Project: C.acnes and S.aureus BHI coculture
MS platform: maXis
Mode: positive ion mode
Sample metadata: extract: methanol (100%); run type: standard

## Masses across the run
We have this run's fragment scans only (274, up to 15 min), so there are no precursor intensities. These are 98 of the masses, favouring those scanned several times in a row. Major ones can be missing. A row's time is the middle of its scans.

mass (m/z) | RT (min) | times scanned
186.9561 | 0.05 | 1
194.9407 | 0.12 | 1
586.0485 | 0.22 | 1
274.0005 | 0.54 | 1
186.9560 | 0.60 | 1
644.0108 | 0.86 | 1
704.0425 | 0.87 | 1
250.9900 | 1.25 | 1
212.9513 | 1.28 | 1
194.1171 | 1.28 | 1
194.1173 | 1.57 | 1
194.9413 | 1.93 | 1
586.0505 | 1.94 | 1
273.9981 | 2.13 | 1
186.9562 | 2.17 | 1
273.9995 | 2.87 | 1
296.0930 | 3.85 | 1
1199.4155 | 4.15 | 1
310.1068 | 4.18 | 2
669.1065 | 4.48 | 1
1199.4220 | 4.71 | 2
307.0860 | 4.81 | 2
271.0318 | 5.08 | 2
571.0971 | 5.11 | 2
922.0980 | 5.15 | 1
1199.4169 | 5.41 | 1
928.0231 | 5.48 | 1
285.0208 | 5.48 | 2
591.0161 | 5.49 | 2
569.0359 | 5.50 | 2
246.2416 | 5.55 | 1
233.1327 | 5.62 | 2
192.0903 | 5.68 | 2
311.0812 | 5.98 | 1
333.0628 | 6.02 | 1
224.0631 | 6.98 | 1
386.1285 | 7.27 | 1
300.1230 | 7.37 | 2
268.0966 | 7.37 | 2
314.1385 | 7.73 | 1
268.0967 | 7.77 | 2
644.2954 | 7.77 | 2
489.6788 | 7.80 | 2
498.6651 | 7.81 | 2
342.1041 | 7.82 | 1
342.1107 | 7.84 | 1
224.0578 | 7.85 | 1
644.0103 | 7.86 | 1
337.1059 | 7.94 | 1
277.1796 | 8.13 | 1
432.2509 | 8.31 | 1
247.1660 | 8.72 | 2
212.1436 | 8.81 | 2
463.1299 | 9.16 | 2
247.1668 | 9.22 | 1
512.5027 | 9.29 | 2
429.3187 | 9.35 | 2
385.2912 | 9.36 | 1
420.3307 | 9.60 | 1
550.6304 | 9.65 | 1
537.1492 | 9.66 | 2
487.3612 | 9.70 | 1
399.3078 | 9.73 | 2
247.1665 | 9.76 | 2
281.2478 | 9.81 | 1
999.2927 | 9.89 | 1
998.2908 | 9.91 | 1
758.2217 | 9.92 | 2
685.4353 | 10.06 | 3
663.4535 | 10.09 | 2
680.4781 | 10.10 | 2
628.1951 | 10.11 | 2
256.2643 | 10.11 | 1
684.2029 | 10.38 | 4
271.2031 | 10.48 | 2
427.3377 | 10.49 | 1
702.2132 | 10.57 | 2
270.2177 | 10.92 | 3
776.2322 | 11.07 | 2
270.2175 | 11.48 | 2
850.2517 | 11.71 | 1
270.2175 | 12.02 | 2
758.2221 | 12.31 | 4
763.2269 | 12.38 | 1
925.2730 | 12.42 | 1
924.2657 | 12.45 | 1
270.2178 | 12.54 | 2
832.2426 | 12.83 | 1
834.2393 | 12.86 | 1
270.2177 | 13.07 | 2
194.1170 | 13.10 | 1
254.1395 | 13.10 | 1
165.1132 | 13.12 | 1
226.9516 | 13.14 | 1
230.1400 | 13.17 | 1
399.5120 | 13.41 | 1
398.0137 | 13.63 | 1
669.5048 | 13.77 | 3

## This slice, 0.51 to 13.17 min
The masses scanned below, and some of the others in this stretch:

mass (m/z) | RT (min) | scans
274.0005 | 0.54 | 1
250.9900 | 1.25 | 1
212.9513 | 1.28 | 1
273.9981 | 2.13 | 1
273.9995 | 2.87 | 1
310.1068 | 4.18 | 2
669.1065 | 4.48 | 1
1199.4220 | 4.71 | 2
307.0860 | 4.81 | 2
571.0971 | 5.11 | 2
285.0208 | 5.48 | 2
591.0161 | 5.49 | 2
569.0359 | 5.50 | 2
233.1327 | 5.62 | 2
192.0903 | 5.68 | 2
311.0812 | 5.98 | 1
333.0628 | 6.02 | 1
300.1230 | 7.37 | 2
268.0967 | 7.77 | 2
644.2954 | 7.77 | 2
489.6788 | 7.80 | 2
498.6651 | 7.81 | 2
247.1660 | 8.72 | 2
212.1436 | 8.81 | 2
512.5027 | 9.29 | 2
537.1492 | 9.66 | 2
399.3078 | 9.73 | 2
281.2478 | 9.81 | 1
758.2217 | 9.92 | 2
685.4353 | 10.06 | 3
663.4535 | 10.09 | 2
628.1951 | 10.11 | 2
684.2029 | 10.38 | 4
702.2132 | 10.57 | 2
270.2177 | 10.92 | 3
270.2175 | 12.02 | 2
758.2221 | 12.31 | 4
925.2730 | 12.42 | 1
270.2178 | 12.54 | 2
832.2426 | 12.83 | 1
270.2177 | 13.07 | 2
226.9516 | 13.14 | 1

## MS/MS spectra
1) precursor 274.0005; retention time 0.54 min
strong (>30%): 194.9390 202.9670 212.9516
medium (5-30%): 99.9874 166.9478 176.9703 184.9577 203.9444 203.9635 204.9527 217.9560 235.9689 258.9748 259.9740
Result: Reads as inorganic or metal-containing ion. (p = 0.65)

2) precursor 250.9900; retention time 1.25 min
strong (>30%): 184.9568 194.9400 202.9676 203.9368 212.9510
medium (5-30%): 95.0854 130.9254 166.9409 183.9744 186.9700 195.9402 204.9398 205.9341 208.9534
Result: Reads as inorganic or metal-containing ion. (p = 0.65)

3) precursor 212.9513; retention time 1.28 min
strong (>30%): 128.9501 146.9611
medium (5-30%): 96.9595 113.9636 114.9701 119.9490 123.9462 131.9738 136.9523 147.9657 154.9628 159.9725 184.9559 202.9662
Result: Reads as inorganic or metal-containing ion. (p = 0.65)

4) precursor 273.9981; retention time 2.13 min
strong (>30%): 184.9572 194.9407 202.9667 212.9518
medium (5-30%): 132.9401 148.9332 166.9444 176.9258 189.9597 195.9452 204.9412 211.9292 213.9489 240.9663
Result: Reads as inorganic or metal-containing ion. (p = 0.65)

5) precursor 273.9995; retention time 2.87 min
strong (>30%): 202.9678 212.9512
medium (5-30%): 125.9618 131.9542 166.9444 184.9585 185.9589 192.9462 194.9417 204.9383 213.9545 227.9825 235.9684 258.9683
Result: Reads as inorganic or metal-containing ion. (p = 0.65)

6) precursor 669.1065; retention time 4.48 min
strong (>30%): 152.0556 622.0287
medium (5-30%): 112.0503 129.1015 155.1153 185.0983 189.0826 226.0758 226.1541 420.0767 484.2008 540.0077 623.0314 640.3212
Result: Tentative composition C19H27N8O15P2+. Some main peaks are unassigned, so the spectrum may be mixed.

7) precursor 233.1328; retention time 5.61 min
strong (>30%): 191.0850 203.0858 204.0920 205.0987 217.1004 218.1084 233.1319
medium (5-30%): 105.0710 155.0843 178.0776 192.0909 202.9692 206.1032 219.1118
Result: Composition C18H17+; not identified further. (p = 0.98). Likely class: Dibenzocycloheptenes. A better scan would help confirm this.
Peak assignments: 155.0843 = C12H11+ loss of C6H6; 178.0776 = C14H10+•; 191.0850 = C15H11+ loss of C3H6; 204.0920 = C16H12+•; 217.1004 = C17H13+ loss of CH4; 218.1084 = C17H14+•; 233.1319 = C18H17+ precursor

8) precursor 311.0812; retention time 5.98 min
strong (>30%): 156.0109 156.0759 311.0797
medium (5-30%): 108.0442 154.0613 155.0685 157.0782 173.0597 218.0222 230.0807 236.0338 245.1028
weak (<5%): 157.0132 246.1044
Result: Likely Sulfadimethoxine, COc1cc(NS(=O)(=O)c2ccc(N)cc2)nc(OC)n1 (C12H14N4O4S, [M+H]+). (p = 0.77). Likely class: Benzene and substituted derivatives.
Peak assignments: 108.0442 = C6H6NO+; 156.0109 = C6H6NO2S+ (piece *S(=O)(=O)c1ccc(N)cc1); 156.0759 = C6H10N3O2+ (piece *Nc1cc(OC)nc(OC)n1); 218.0222 = C6H8N3O4S+ (piece *S(=O)(=O)Nc1cc(OC)nc(OC)n1); 245.1028 = C12H13N4O2+ loss of H2O2S; 311.0797 = C12H15N4O4S+ precursor
Candidates for C12H14N4O4S [M+H]+, with the chance of each: Sulfadimethoxine, COc1cc(NS(=O)(=O)c2ccc(N)cc2)nc(OC)n1, p=77%; sulphamoprine, COc1cc(OC)nc(NS(=O)(=O)c2ccc(N)cc2)n1, p=9%; Sulfadoxine, COc1ncnc(NS(=O)(=O)c2ccc(N)cc2)c1OC, p=5%; not listed, p=9%

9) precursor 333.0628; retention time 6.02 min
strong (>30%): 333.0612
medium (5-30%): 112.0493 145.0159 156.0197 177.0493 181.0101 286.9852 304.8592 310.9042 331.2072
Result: Comes out with scan 8, and the two masses fit one molecule, C12H14N4O4S, as [M+H]+ there and [M+Na]+ here. Likely Sulfadimethoxine, COc1cc(NS(=O)(=O)c2ccc(N)cc2)nc(OC)n1 (C12H14N4O4S, [M+Na]+). This ion alone may not settle the call. (p = 0.74).
Peak assignments: 112.0493 = C4H6N3O+; 156.0197 = C3H7N3NaOS+ loss of C9H7NO3; 177.0493 = C6H8N3NaO2+•; 333.0612 = C12H14N4NaO4S+ precursor

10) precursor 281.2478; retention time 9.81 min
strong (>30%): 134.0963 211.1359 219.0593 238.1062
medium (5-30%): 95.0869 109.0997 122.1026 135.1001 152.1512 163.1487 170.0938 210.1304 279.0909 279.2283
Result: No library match. No confident formula.

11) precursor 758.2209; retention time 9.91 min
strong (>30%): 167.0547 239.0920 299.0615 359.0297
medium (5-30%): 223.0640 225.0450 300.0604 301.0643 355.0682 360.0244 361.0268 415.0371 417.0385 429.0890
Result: Reads as siloxane background ion. (p = 0.95)

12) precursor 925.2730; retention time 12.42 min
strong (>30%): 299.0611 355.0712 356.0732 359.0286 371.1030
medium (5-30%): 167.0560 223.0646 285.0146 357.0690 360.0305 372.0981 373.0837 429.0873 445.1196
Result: Reads as siloxane background ion. (p = 0.95)

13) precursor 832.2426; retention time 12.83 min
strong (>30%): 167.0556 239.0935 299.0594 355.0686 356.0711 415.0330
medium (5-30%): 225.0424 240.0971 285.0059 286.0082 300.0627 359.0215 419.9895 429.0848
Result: Reads as siloxane background ion. (p = 0.95)

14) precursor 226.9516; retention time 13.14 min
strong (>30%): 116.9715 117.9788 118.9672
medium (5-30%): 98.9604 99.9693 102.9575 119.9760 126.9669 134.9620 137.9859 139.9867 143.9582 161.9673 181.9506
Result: Reads as salt cluster ion. (p = 0.65)

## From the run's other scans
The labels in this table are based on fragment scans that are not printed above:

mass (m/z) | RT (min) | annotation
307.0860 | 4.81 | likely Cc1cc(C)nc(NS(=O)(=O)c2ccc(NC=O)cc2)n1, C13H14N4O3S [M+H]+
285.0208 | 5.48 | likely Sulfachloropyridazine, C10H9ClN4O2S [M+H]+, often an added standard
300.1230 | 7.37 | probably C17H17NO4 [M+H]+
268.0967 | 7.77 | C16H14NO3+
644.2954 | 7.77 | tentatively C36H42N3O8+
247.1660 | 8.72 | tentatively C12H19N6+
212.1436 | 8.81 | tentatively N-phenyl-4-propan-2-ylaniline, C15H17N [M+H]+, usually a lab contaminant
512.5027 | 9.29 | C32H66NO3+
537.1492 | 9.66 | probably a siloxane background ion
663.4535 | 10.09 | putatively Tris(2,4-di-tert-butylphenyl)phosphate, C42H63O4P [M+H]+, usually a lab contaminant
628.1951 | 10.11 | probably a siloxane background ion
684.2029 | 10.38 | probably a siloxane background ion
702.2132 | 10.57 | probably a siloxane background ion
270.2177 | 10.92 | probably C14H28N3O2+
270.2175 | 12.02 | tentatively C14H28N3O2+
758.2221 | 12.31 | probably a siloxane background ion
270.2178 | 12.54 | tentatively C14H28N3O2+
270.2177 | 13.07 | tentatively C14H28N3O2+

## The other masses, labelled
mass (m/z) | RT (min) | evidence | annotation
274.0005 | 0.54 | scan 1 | probably an inorganic or metal-containing ion
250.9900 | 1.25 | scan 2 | probably an inorganic or metal-containing ion
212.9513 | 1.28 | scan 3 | probably an inorganic or metal-containing ion
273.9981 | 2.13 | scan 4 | probably an inorganic or metal-containing ion
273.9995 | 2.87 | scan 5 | probably an inorganic or metal-containing ion
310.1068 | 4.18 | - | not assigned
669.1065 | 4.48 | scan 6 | tentatively C19H27N8O15P2+ (the spectrum may be mixed)
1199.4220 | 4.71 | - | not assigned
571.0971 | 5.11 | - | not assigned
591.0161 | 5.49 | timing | probably [2M+Na]+ of the molecule that gives 285.0208 (likely Sulfachloropyridazine), often an added standard
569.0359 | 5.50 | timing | probably [2M+H]+ of the molecule that gives 285.0208 (likely Sulfachloropyridazine), often an added standard
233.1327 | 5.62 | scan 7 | probably C18H17+
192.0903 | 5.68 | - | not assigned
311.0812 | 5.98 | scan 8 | likely Sulfadimethoxine, C12H14N4O4S [M+H]+, often an added standard
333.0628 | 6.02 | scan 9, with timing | probably [M+Na]+ of the molecule that gives 311.0812 (likely Sulfadimethoxine), often an added standard
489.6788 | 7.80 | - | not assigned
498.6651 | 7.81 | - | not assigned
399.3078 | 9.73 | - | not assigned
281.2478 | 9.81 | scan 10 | not assigned
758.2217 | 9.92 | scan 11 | probably a siloxane background ion
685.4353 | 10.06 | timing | probably [M+Na]+ of the molecule that gives 663.4535 (putatively Tris(2,4-di-tert-butylphenyl)phosphate), usually a lab contaminant
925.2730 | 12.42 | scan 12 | probably a siloxane background ion
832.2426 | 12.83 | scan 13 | probably a siloxane background ion
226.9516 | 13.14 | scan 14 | probably a salt cluster ion

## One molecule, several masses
- At 5.48 min, 3 masses probably come from one molecule, likely Sulfachloropyridazine (C10H9ClN4O2S), often an added standard: 285.0208 [M+H]+, 569.0359 [2M+H]+ and 591.0161 [2M+Na]+.
- At 5.98 min, 2 masses probably come from one molecule, likely Sulfadimethoxine (C12H14N4O4S), often an added standard: 311.0812 [M+H]+ and 333.0628 [M+Na]+.
- At 10.09 min, 2 masses probably come from one molecule, putatively Tris(2,4-di-tert-butylphenyl)phosphate (C42H63O4P), usually a lab contaminant: 663.4535 [M+H]+ and 685.4353 [M+Na]+.